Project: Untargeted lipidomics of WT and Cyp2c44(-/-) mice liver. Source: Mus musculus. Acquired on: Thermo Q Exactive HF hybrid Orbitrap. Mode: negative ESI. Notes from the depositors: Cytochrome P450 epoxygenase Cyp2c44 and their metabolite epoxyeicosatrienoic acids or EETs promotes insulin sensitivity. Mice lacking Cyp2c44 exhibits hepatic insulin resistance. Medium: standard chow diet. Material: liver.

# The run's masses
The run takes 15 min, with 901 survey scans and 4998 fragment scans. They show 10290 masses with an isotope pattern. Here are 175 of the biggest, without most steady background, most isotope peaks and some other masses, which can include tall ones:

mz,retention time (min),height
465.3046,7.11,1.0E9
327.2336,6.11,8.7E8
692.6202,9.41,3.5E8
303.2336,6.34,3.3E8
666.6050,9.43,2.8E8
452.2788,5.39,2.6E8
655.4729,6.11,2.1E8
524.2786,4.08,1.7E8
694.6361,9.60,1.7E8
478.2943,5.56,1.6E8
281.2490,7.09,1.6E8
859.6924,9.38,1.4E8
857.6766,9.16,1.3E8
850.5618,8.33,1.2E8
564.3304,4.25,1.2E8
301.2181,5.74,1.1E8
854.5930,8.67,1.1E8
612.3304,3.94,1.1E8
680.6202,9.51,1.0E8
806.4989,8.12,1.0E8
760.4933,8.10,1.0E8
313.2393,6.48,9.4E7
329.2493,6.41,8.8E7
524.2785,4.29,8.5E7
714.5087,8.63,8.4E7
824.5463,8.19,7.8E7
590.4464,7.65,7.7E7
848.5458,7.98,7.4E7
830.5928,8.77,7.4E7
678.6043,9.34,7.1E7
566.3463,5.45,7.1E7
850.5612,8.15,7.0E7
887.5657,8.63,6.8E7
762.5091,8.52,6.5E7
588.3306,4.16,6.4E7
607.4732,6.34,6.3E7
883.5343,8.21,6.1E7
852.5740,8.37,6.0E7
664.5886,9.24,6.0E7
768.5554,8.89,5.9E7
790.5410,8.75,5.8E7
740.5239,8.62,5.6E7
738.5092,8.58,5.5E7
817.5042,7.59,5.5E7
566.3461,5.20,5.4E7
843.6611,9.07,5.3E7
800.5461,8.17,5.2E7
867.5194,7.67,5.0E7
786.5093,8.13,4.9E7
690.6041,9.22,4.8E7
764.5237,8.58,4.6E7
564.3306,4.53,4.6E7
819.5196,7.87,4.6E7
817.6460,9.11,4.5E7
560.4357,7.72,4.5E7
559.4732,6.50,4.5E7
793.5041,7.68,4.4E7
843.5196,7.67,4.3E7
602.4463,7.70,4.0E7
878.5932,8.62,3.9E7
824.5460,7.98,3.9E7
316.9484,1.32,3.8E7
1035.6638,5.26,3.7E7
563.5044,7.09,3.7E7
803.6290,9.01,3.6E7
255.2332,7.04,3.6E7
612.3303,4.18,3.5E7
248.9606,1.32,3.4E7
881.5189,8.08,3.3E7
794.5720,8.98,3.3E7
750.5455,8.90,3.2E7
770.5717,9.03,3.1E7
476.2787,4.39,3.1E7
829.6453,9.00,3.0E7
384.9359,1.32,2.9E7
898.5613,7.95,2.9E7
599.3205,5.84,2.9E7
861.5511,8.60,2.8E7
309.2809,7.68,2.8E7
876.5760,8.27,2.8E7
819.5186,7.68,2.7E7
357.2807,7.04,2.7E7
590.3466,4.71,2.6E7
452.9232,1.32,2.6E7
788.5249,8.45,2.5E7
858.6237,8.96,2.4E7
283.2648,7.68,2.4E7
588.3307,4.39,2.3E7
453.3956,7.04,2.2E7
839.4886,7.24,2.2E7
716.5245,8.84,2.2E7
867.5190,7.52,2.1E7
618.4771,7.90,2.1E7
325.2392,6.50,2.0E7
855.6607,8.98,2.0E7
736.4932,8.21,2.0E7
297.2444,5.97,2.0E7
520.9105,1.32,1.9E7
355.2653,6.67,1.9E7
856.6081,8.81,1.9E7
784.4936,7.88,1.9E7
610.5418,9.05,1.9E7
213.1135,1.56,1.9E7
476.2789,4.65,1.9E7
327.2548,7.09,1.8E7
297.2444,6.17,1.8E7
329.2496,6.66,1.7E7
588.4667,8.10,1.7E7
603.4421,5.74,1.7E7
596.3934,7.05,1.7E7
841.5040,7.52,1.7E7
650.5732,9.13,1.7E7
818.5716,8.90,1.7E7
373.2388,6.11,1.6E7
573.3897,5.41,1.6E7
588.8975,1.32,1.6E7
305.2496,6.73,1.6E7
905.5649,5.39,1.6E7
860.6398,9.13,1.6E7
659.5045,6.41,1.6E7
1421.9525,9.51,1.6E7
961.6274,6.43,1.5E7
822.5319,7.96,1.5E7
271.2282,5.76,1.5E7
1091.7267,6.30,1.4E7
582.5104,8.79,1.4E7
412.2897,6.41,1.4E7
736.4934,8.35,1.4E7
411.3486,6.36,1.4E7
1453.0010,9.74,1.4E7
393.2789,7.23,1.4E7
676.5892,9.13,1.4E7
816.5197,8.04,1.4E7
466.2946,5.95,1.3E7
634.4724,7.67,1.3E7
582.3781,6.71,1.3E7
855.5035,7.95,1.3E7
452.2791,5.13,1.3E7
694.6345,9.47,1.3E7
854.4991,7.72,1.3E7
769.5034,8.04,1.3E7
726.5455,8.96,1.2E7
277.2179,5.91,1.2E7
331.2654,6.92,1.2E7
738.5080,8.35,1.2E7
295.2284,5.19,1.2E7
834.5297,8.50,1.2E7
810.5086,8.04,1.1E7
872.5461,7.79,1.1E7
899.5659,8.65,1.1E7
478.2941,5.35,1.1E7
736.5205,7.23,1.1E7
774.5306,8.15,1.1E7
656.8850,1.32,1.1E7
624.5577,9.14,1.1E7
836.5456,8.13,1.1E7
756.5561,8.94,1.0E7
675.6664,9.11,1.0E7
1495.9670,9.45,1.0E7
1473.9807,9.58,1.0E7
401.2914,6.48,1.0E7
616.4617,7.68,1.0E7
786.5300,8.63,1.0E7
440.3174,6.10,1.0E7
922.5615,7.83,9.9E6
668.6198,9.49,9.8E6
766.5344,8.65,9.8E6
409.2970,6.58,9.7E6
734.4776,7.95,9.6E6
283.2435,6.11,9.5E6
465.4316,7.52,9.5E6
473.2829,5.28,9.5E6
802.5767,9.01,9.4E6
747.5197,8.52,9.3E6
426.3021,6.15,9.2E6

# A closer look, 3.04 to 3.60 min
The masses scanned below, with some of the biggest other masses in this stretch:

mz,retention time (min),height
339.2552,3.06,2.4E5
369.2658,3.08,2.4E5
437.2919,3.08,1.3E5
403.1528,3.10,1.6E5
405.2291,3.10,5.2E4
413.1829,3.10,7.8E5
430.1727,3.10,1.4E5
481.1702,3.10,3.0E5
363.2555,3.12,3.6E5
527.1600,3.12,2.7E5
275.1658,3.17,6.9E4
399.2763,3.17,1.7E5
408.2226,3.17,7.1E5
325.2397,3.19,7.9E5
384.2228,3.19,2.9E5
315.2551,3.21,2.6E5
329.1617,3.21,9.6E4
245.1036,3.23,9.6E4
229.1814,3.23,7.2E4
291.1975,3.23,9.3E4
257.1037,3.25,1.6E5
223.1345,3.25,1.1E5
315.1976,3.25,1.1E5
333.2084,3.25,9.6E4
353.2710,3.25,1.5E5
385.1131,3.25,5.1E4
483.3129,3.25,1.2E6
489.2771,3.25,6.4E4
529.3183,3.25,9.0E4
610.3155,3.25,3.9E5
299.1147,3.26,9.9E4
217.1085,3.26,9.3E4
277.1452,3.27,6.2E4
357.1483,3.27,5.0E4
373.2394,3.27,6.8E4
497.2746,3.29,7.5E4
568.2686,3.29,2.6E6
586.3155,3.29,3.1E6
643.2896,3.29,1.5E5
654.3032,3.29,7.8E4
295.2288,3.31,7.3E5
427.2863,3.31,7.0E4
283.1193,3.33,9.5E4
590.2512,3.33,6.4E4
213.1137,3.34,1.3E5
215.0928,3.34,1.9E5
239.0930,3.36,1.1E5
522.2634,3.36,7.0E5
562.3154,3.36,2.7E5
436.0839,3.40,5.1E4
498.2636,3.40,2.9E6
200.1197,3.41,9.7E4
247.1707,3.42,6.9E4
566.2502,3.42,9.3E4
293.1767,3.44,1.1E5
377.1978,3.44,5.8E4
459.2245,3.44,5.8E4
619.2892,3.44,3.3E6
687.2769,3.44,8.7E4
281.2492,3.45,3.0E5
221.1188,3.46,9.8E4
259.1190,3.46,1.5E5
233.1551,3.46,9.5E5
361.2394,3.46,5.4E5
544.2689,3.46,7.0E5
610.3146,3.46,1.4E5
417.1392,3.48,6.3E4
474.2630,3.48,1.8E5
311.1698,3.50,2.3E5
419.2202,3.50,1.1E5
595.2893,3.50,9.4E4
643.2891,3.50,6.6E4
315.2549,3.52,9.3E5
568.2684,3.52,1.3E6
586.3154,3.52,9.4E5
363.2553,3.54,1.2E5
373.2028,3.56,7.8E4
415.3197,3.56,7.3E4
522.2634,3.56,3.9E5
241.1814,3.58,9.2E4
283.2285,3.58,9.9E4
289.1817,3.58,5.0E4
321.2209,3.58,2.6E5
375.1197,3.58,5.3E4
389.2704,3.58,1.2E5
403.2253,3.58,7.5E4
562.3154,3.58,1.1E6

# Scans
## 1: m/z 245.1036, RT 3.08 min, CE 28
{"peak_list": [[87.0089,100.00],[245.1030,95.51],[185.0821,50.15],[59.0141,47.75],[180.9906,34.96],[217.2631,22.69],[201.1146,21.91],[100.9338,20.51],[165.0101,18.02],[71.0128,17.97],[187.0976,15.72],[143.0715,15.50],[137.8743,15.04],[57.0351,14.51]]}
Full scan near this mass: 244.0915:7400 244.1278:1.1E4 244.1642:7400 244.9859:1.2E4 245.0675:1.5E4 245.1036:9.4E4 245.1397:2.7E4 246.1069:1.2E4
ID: The ion is C11H17O6-. Confidence 1.00.
Peaks:
- 57.0351 = C3H5O-
- 59.0141 = C2H3O2-
- 87.0089 = C3H3O3-
- 143.0715 = C7H11O3-
- 185.0821 = C9H13O4- loss of C2H4O2
- 187.0976 = C9H15O4- loss of C2H2O2
- 245.1030 = precursor

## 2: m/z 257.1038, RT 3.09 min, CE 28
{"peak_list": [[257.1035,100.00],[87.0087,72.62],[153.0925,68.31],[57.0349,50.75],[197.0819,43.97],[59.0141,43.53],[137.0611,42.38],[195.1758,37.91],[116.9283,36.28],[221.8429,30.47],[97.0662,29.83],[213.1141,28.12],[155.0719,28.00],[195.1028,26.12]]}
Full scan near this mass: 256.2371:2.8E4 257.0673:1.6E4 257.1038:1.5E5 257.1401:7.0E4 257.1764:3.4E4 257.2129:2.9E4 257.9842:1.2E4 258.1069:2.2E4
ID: The ion is C12H17O6-. Confidence 0.99.
Peaks:
- 57.0349 = C3H5O-
- 59.0141 = C2H3O2-
- 87.0087 = C3H3O3-
- 97.0662 = C6H9O-
- 137.0611 = C8H9O2-
- 153.0925 = C9H13O2-
- 155.0719 = C8H11O3-
- 195.1028 = C11H15O3- loss of CH2O3
- 197.0819 = C10H13O4- loss of C2H4O2
- 213.1141 = C11H17O4- loss of CO2
- 257.1035 = precursor

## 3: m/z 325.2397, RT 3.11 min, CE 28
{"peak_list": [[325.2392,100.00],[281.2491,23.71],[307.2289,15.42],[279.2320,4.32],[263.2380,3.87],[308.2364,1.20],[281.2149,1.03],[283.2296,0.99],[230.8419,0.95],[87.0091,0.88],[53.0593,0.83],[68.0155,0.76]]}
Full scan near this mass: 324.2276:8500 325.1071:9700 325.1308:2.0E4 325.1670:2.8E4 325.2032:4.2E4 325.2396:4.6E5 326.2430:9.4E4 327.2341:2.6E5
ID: The ion is C19H33O4-. Confidence 0.99.
Peaks:
- 263.2380 = C18H31O- loss of CH2O3
- 281.2491 = C18H33O2- loss of CO2
- 307.2289 = C19H31O3- loss of H2O
- 325.2392 = precursor

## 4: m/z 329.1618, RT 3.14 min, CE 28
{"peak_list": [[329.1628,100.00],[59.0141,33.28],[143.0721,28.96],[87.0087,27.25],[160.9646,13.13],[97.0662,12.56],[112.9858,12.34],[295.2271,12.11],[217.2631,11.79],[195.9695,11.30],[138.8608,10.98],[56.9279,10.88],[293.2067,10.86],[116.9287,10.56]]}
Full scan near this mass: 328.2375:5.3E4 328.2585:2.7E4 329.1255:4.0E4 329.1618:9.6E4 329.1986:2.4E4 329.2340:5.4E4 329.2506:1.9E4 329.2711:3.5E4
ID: Best ion formula, uncertain: C16H25O7-. The call may need more than this one scan. The spectrum may be mixed.

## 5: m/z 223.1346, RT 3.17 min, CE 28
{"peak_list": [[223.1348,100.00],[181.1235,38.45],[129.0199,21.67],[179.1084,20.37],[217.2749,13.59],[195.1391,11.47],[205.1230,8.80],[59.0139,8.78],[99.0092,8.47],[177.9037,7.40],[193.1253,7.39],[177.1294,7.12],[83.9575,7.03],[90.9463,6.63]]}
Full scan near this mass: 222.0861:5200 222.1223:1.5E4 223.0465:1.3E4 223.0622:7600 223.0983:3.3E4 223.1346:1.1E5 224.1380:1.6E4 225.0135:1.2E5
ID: The ion is C13H19O3-. Confidence 0.94.
Peaks:
- 59.0139 = C2H3O2-
- 99.0092 = C4H3O3-
- 177.1294 = C12H17O- loss of CH2O2
- 179.1084 = C11H15O2- loss of C2H4O
- 181.1235 = C11H17O2- loss of C2H2O
- 195.1391 = C12H19O2- loss of CO
- 205.1230 = C13H17O2- loss of H2O
- 223.1348 = precursor

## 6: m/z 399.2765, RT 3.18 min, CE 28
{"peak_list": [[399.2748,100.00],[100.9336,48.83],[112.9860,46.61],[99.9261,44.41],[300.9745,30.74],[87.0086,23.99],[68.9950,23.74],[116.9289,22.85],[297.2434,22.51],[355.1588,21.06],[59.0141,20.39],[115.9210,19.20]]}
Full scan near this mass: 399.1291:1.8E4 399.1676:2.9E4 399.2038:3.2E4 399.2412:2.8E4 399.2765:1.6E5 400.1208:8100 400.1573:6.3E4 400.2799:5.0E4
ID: Best ion formula, uncertain: C22H39O6-. This ion alone may not settle the call. Much of the strong signal is not assigned to this ion.

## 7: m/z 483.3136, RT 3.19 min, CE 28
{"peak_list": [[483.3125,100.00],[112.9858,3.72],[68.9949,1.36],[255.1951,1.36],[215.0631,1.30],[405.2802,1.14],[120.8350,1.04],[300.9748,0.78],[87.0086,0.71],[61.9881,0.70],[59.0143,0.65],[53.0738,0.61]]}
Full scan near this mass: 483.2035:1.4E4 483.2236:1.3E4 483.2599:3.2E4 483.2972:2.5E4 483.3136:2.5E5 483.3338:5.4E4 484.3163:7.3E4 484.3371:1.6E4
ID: The ion is C30H43O5-. A better scan would help confirm this.

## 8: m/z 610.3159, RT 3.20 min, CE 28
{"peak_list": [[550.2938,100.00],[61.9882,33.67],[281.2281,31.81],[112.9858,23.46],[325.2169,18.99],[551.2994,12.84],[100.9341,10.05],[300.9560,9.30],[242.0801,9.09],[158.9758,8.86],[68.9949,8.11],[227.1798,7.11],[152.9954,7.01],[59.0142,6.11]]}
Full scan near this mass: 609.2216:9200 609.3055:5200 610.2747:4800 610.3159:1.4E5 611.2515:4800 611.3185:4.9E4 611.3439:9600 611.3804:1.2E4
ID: Best ion formula, uncertain: C31H49NO9P-. Confidence 0.82.
Peaks:
- 59.0142 = C2H3O2-
- 152.9954 = C3H6O5P-
- 242.0801 = C7H17NO6P-
- 281.2281 = C21H29-
- 325.2169 = C22H29O2-
- 550.2938 = C29H45NO7P- loss of C2H4O2

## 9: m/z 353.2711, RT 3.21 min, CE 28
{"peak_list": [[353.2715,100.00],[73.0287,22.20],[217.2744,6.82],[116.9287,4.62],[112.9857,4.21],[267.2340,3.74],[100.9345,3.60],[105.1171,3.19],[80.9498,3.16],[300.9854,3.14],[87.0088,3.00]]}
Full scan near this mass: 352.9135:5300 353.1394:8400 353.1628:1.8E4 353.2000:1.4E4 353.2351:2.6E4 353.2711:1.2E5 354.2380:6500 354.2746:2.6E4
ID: The ion is C21H37O4-. A better scan would help confirm this. Confidence 0.96.
Peaks:
- 73.0287 = C3H5O2-
- 87.0088 = C3H3O3-
- 267.2340 = C17H31O2- loss of C4H6O2
- 353.2715 = precursor

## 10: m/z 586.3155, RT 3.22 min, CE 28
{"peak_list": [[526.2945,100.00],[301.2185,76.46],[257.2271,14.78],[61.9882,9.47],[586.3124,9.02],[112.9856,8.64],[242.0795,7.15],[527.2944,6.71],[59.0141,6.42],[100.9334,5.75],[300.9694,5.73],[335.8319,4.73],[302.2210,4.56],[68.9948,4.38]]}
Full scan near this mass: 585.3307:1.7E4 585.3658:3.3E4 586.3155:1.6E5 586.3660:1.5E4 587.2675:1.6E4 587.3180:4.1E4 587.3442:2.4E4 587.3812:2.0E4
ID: Fragments are those of a lysophosphatidylcholine. Mass fits LPC 20:5, C28H48NO7P, as [M+HCOO]-.
Peaks:
- 59.0141 = C2H3O2-
- 242.0795 = C7H17NO6P-
- 257.2271 = C19H29-
- 301.2185 = C20H29O2-
- 526.2945 = C27H45NO7P- loss of C2H4O2
- 586.3124 = precursor

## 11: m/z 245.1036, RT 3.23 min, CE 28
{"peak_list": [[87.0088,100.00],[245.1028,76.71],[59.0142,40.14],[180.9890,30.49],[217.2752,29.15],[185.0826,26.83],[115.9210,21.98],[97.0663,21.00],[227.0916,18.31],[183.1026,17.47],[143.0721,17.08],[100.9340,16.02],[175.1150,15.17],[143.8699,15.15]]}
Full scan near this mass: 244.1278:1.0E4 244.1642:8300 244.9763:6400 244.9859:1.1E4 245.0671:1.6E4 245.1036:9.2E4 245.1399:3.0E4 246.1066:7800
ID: The ion is C11H17O6-. Confidence 0.91.
Peaks:
- 59.0142 = C2H3O2-
- 87.0088 = C3H3O3-
- 97.0663 = C6H9O-
- 143.0721 = C7H11O3-
- 183.1026 = C10H15O3- loss of CH2O3
- 185.0826 = C9H13O4- loss of C2H4O2
- 245.1028 = precursor

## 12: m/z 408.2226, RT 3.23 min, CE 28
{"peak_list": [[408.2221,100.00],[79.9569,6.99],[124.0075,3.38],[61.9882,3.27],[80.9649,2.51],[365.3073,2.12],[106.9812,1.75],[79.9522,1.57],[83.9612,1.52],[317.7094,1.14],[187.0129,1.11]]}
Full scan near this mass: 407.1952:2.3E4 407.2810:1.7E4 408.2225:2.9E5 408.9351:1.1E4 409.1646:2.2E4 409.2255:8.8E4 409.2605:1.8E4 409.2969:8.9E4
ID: Tentative formulas, best first: C22H34NO4S- 0.73. Assuming C22H34NO4S-: fragments: 124.0075 C2H6NO3S-, 106.9812 C2H3O3S-, 80.9649 HO3S-.

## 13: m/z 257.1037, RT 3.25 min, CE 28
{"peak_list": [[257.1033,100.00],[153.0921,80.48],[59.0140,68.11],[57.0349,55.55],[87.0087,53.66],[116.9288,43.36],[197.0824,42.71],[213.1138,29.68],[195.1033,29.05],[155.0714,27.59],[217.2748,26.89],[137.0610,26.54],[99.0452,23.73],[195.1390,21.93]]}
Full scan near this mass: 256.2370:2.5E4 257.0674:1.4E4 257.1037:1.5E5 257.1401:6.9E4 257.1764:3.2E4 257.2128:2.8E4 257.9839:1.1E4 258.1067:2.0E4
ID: The ion is C12H17O6-. Confidence 0.99.
Peaks:
- 57.0349 = C3H5O-
- 59.0140 = C2H3O2-
- 87.0087 = C3H3O3-
- 99.0452 = C5H7O2-
- 137.0610 = C8H9O2-
- 153.0921 = C9H13O2-
- 155.0714 = C8H11O3-
- 195.1033 = C11H15O3- loss of CH2O3
- 197.0824 = C10H13O4- loss of C2H4O2
- 213.1138 = C11H17O4- loss of CO2
- 257.1033 = precursor

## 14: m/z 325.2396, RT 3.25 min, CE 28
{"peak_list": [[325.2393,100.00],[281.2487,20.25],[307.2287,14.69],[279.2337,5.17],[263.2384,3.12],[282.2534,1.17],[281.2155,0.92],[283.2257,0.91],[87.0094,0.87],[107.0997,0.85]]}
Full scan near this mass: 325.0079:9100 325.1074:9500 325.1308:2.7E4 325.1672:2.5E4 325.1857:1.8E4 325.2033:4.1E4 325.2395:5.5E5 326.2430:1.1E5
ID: The ion is C19H33O4-. Confidence 0.99.
Peaks:
- 87.0094 = C3H3O3-
- 263.2384 = C18H31O- loss of CH2O3
- 279.2337 = C18H31O2- loss of CH2O2
- 281.2487 = C18H33O2- loss of CO2
- 307.2287 = C19H31O3- loss of H2O
- 325.2393 = precursor

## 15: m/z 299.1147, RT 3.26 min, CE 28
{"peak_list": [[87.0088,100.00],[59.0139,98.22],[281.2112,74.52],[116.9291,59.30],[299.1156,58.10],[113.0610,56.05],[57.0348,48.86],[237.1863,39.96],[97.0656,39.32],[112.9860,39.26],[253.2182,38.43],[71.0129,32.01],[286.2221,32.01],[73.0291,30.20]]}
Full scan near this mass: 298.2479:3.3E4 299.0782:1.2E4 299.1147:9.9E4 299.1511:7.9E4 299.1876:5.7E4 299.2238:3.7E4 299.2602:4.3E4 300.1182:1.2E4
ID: Best ion formula, uncertain: C14H19O7-. This ion alone may not settle the call. The spectrum may be mixed.

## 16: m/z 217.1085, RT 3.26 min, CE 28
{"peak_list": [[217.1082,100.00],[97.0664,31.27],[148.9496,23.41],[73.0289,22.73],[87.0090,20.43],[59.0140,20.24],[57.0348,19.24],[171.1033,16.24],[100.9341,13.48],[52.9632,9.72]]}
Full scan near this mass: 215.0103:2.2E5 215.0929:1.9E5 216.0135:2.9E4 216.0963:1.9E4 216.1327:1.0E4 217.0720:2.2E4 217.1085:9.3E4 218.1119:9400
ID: The ion is C10H17O5-. Confidence 0.99.
Peaks:
- 57.0348 = C3H5O-
- 59.0140 = C2H3O2-
- 73.0289 = C3H5O2-
- 87.0090 = C3H3O3-
- 97.0664 = C6H9O-
- 171.1033 = C9H15O3- loss of CH2O2
- 217.1082 = precursor

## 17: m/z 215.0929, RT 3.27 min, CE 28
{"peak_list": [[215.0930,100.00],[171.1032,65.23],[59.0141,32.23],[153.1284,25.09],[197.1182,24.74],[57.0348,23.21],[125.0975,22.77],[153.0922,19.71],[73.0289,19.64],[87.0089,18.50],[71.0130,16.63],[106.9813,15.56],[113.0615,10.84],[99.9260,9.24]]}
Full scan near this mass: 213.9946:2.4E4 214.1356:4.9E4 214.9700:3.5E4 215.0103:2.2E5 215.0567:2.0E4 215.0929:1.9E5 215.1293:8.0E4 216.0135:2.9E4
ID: The ion is C10H15O5-. Confidence 1.00.
Peaks:
- 57.0348 = C3H5O-
- 59.0141 = C2H3O2-
- 71.0130 = C3H3O2-
- 73.0289 = C3H5O2-
- 87.0089 = C3H3O3-
- 113.0615 = C6H9O2-
- 125.0975 = C8H13O- loss of C2H2O4
- 153.0922 = C9H13O2- loss of CH2O3
- 171.1032 = C9H15O3- loss of CO2
- 215.0930 = precursor

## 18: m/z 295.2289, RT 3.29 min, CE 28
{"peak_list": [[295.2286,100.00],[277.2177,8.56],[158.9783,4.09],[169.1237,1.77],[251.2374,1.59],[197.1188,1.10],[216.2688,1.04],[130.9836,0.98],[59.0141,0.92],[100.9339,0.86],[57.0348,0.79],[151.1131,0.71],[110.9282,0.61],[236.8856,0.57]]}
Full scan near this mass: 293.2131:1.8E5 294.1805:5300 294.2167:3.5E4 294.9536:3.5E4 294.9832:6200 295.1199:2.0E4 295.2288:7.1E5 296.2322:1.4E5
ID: The ion is C18H31O3-. Confidence 1.00. Likely class: Fatty Acyls.
Peaks:
- 57.0348 = C3H5O-
- 59.0141 = C2H3O2-
- 151.1131 = C10H15O-
- 169.1237 = C10H17O2-
- 197.1188 = C11H17O3- loss of C7H14
- 277.2177 = C18H29O2- loss of H2O
- 295.2286 = precursor

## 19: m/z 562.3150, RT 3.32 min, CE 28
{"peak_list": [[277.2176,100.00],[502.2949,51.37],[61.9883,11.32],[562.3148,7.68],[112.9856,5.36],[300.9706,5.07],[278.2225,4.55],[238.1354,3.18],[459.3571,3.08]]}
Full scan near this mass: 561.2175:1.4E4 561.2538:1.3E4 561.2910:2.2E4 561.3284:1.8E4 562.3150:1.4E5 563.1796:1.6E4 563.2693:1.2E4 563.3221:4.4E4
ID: Level 3: LPC 18:3 | C26H48NO7P | [M+HCOO]-.
Peaks:
- 277.2176 = C18H29O2-
- 502.2949 = C25H45NO7P- loss of C2H4O2
- 562.3148 = precursor

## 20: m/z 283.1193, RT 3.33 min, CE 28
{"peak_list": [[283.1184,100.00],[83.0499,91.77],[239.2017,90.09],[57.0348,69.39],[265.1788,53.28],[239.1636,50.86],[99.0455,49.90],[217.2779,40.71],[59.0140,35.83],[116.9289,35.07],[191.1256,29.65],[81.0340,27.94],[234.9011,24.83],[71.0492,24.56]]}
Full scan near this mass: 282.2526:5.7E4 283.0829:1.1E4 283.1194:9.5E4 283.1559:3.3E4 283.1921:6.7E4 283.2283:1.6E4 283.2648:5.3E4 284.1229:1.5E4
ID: Best ion formula, uncertain: C14H19O6-. The call may need more than this one scan. The spectrum may be mixed.

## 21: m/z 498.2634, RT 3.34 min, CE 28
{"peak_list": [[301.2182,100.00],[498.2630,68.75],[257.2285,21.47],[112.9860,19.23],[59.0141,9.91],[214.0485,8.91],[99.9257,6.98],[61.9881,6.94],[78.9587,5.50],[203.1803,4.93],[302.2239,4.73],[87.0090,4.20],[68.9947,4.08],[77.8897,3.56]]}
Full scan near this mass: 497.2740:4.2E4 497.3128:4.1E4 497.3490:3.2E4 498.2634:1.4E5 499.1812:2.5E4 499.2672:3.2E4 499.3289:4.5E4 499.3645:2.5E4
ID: Lipid: LPE 20:5 (C25H42NO7P, [M-H]-). Double-bond position and branching are not determined.
Peaks:
- 59.0141 = C2H3O2-
- 78.9587 = O3P-
- 87.0090 = C3H3O3-
- 203.1803 = C15H23-
- 214.0485 = C5H13NO6P-
- 257.2285 = C19H29-
- 301.2182 = C20H29O2-
- 498.2630 = precursor

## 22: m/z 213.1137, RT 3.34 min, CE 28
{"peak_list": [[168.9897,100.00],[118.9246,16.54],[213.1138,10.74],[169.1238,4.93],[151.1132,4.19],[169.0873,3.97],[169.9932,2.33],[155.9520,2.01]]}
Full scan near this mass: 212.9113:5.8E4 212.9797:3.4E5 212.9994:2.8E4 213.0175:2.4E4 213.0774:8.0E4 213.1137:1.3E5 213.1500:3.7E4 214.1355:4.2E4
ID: Best ion formula, uncertain: C11H17O4-. The call may need more than this one scan. Much of the strong signal is not assigned to this ion. The spectrum may be mixed.

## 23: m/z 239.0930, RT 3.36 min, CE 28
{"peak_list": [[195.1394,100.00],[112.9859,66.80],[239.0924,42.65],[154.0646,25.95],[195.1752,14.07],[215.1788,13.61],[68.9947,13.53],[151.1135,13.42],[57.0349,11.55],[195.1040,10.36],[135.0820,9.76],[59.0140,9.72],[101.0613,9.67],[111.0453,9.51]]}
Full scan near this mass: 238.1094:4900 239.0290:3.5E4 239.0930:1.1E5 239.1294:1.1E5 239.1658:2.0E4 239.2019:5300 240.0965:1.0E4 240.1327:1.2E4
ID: C12H15O5-; most likely C12H16O5 as [M-H]-. No structure assigned. Much of the strong signal is not assigned to this ion. The spectrum may be mixed.

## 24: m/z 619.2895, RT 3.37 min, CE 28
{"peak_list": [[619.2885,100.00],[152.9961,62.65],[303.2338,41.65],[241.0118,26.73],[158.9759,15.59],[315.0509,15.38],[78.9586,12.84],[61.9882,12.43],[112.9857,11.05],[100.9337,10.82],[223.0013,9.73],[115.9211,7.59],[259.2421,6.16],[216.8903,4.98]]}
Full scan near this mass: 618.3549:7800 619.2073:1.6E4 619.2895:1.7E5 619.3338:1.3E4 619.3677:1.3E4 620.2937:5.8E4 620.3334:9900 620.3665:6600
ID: lysophosphatidylinositol; LPI 20:4; C29H49O12P; [M-H]-.
Peaks:
- 78.9586 = O3P-
- 152.9961 = C3H6O5P-
- 223.0013 = C6H8O7P-
- 241.0118 = C6H10O8P-
- 303.2338 = C20H31O2-
- 315.0509 = C16H11O7-
- 619.2885 = precursor

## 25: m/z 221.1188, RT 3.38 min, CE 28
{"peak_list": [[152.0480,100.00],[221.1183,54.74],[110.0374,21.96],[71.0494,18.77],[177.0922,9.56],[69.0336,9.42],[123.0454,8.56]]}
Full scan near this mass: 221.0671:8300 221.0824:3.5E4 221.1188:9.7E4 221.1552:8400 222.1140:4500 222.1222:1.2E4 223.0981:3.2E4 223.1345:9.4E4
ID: C13H17O3-; most likely C13H18O3 as [M-H]-. No structure assigned. Confidence 0.88.
Peaks:
- 71.0494 = C4H7O-
- 110.0374 = C6H6O2-•
- 123.0454 = C7H7O2- loss of C6H10O
- 152.0480 = C8H8O3-•
- 177.0922 = C11H13O2- loss of C2H4O
- 221.1183 = precursor

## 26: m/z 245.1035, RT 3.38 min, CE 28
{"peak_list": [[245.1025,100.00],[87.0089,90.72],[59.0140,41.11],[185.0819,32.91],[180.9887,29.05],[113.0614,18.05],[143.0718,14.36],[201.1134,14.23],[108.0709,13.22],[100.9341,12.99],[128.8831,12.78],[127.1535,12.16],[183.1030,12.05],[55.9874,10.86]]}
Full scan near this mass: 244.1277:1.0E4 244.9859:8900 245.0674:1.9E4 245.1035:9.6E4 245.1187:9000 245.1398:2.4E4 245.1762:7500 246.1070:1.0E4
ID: The ion is C11H17O6-. Confidence 1.00.
Peaks:
- 59.0140 = C2H3O2-
- 87.0089 = C3H3O3-
- 113.0614 = C6H9O2-
- 143.0718 = C7H11O3-
- 183.1030 = C10H15O3- loss of CH2O3
- 185.0819 = C9H13O4- loss of C2H4O2
- 201.1134 = C10H17O4- loss of CO2
- 245.1025 = precursor

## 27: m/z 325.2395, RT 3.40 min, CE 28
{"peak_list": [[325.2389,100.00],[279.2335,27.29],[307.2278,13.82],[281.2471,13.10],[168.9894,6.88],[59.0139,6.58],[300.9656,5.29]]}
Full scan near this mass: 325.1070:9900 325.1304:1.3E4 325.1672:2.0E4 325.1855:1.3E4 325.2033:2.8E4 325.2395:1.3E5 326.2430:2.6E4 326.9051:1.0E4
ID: The ion is C19H33O4-. Confidence 0.99.
Peaks:
- 59.0139 = C2H3O2-
- 279.2335 = C18H31O2- loss of CH2O2
- 307.2278 = C19H31O3- loss of H2O
- 325.2389 = precursor

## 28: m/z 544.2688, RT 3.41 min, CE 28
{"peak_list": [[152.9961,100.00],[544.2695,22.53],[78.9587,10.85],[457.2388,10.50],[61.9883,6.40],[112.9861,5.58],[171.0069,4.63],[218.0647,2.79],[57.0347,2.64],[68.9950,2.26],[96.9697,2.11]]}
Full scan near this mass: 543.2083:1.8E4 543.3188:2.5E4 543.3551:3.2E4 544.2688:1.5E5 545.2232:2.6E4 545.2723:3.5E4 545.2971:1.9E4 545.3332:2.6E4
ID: The ion is C26H43NO9P-. Confidence 1.00. Likely class: Glycerophospholipids.
Peaks:
- 78.9587 = O3P-
- 152.9961 = C3H6O5P-
- 171.0069 = C3H8O6P-
- 544.2695 = precursor

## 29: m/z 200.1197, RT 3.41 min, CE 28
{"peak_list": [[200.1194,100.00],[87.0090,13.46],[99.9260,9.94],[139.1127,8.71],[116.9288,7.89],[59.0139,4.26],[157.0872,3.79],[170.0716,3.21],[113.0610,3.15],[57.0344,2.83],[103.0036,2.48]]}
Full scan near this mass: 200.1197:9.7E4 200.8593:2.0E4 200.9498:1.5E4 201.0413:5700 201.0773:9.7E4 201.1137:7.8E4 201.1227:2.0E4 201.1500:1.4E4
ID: By mass alone: 139.1127 C9H15O-.

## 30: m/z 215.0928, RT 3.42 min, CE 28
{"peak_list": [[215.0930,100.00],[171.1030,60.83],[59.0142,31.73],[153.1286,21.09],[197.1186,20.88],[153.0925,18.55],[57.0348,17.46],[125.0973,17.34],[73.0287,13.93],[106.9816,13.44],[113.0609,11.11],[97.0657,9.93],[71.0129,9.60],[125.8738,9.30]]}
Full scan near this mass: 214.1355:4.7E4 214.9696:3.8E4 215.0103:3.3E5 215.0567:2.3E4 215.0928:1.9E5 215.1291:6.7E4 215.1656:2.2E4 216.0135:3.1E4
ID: The ion is C10H15O5-. Confidence 1.00.
Peaks:
- 57.0348 = C3H5O-
- 59.0142 = C2H3O2-
- 73.0287 = C3H5O2-
- 97.0657 = C6H9O-
- 113.0609 = C6H9O2-
- 125.0973 = C8H13O- loss of C2H2O4
- 153.0925 = C9H13O2- loss of CH2O3
- 171.1030 = C9H15O3- loss of CO2
- 215.0930 = precursor

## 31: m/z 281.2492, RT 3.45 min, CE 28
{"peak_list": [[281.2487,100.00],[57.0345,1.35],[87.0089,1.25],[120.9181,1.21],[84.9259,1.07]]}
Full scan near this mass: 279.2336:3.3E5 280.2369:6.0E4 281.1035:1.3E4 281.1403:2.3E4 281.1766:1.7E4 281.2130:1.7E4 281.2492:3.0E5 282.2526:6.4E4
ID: The ion is C18H33O2-. Possibly formed in the source.

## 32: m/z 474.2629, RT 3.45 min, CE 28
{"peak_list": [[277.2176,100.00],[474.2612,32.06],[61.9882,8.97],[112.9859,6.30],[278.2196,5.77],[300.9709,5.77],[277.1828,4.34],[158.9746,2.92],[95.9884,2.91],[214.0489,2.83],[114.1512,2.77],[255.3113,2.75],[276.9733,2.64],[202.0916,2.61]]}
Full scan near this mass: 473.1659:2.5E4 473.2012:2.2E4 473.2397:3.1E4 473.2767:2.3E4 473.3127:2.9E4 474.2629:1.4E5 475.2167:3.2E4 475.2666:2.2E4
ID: Level 3: LPE 18:3 | C23H42NO7P | [M-H]-.
Peaks:
- 277.2176 = C18H29O2-
- 474.2612 = precursor

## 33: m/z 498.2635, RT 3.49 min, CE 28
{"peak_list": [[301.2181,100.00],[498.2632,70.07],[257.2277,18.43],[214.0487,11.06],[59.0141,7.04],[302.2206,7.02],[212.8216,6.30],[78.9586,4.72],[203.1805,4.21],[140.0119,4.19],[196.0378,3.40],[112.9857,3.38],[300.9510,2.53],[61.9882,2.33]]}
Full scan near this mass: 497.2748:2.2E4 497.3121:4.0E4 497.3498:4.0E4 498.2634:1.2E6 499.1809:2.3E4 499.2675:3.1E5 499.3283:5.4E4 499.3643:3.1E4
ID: [M-H]- of LPE 20:5, C25H42NO7P (rule-based lipid annotation). Double-bond position and branching are not determined.
Peaks:
- 59.0141 = C2H3O2-
- 78.9586 = O3P-
- 140.0119 = C2H7NO4P-
- 203.1805 = C15H23-
- 214.0487 = C5H13NO6P-
- 257.2277 = C19H29-
- 301.2181 = C20H29O2-
- 498.2632 = precursor

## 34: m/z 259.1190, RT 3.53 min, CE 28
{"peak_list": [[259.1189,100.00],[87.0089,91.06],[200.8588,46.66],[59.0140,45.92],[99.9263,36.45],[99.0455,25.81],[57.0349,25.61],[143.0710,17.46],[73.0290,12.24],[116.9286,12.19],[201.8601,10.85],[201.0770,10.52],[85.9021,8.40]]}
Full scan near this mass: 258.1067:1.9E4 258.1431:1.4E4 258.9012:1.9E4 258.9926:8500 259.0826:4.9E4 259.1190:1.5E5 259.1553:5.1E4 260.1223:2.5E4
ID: The ion is C12H19O6-. Confidence 0.96.
Peaks:
- 57.0349 = C3H5O-
- 59.0140 = C2H3O2-
- 73.0290 = C3H5O2-
- 87.0089 = C3H3O3-
- 99.0455 = C5H7O2-
- 143.0710 = C7H11O3-
- 201.0770 = C9H13O5- loss of C3H6O
- 259.1189 = precursor

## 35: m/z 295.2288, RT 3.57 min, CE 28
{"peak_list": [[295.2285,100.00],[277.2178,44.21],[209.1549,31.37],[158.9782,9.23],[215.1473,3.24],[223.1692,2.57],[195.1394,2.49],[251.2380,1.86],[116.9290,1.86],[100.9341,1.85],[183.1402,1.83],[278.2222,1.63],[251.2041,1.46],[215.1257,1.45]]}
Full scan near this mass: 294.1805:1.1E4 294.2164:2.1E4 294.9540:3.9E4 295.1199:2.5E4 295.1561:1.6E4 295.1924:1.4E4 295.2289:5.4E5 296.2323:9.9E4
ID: The ion is C18H31O3-. Confidence 1.00. Likely class: Fatty Acyls.
Peaks:
- 183.1402 = C11H19O2-
- 195.1394 = C12H19O2-
- 209.1549 = C13H21O2- loss of C5H10O
- 251.2380 = C17H31O- loss of CO2
- 277.2178 = C18H29O2- loss of H2O
- 295.2285 = precursor

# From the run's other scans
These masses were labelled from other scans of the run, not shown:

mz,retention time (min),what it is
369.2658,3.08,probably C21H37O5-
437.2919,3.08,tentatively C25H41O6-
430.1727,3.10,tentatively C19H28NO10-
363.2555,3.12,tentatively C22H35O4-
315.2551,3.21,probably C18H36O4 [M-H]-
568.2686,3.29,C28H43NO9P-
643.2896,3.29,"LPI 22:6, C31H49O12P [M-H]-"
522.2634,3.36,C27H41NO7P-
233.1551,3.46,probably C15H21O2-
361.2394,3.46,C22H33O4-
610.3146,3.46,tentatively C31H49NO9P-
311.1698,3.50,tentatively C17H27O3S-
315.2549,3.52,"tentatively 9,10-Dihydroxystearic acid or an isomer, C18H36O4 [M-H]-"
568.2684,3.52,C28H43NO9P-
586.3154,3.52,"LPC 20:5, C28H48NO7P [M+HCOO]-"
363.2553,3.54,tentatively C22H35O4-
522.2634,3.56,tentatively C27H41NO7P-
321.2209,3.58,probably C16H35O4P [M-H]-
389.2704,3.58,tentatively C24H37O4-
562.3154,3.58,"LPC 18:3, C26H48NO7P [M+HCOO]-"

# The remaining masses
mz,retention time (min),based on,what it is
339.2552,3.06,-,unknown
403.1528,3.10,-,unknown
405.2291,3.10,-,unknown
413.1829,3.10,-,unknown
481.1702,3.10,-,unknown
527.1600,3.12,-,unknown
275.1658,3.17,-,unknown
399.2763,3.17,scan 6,tentatively C22H39O6- (the spectrum may be mixed)
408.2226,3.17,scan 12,unknown
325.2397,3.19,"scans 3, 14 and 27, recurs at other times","C19H33O4- (perhaps background, or a peak's tail)"
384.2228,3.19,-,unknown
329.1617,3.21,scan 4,tentatively C16H25O7- (the spectrum may be mixed)
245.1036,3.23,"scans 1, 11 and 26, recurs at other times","C11H17O6- (perhaps background, or a peak's tail)"
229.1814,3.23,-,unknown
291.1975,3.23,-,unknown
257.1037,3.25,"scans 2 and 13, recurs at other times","C12H17O6- (perhaps background, or a peak's tail)"
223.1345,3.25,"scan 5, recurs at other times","C13H19O3- (perhaps background, or a peak's tail)"
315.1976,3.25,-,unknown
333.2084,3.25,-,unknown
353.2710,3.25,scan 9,probably C21H37O4-
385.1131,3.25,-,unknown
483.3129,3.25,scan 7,probably C30H43O5-
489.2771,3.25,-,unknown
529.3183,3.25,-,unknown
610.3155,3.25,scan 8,tentatively C31H49NO9P-
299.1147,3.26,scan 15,tentatively C14H19O7- (the spectrum may be mixed)
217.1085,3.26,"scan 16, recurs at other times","C10H17O5- (perhaps background, or a peak's tail)"
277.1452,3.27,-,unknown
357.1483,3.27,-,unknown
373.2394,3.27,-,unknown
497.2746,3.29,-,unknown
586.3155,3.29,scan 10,"LPC 20:5, C28H48NO7P [M+HCOO]-"
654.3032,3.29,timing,probably [M+HCOO+HCOONa]- of the molecule that gives 586.3155 (LPC 20:5)
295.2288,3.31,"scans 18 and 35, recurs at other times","C18H31O3- (perhaps background, or a peak's tail)"
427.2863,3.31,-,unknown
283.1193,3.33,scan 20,tentatively C14H19O6- (the spectrum may be mixed)
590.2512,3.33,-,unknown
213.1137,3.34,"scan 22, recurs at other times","tentatively C11H17O4- (the spectrum may be mixed) (perhaps background, or a peak's tail)"
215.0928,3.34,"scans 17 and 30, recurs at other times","C10H15O5- (perhaps background, or a peak's tail)"
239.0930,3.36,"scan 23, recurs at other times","probably C12H16O5 [M-H]- (the spectrum may be mixed) (perhaps background, or a peak's tail)"
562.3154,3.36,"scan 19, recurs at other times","LPC 18:3, C26H48NO7P [M+HCOO]- (perhaps background, or a peak's tail)"
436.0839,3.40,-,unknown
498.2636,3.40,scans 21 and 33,"LPE 20:5, C25H42NO7P [M-H]-"
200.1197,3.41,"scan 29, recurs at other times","unknown (perhaps background, or a peak's tail)"
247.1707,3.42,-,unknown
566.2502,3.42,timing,probably [M-H+HCOONa]- of the molecule that gives 498.2636 (LPE 20:5)
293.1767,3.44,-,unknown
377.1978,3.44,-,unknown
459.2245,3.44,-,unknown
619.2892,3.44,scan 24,"LPI 20:4, C29H49O12P [M-H]-"
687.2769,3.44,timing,probably [M-H+HCOONa]- of the molecule that gives 619.2892 (LPI 20:4)
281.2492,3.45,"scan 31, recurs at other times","probably C18H33O2- (perhaps background, or a peak's tail)"
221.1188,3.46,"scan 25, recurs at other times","probably C13H18O3 [M-H]- (perhaps background, or a peak's tail)"
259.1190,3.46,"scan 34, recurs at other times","C12H19O6- (perhaps background, or a peak's tail)"
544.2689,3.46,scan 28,C26H43NO9P-
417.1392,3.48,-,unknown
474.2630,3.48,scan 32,"LPE 18:3, C23H42NO7P [M-H]-"
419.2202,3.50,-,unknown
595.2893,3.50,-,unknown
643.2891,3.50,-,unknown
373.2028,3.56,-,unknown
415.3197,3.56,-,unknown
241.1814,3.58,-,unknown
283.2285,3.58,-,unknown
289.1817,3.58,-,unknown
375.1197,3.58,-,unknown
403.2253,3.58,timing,probably [M-H+CH3COONa]- of the molecule that gives 321.2209 (C16H35O4P)

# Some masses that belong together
- At 3.29 min, 2 masses probably come from one molecule, LPC 20:5 (C28H48NO7P): 586.3155 [M+HCOO]- and 654.3032 [M+HCOO+HCOONa]-.
- At 3.40 min, 2 masses probably come from one molecule, LPE 20:5 (C25H42NO7P): 498.2636 [M-H]- and 566.2502 [M-H+HCOONa]-.
- At 3.44 min, 2 masses probably come from one molecule, LPI 20:4 (C29H49O12P): 619.2892 [M-H]- and 687.2769 [M-H+HCOONa]-.
- At 3.58 min, 2 masses probably come from one molecule, C16H35O4P: 321.2209 [M-H]- and 403.2253 [M-H+CH3COONa]-.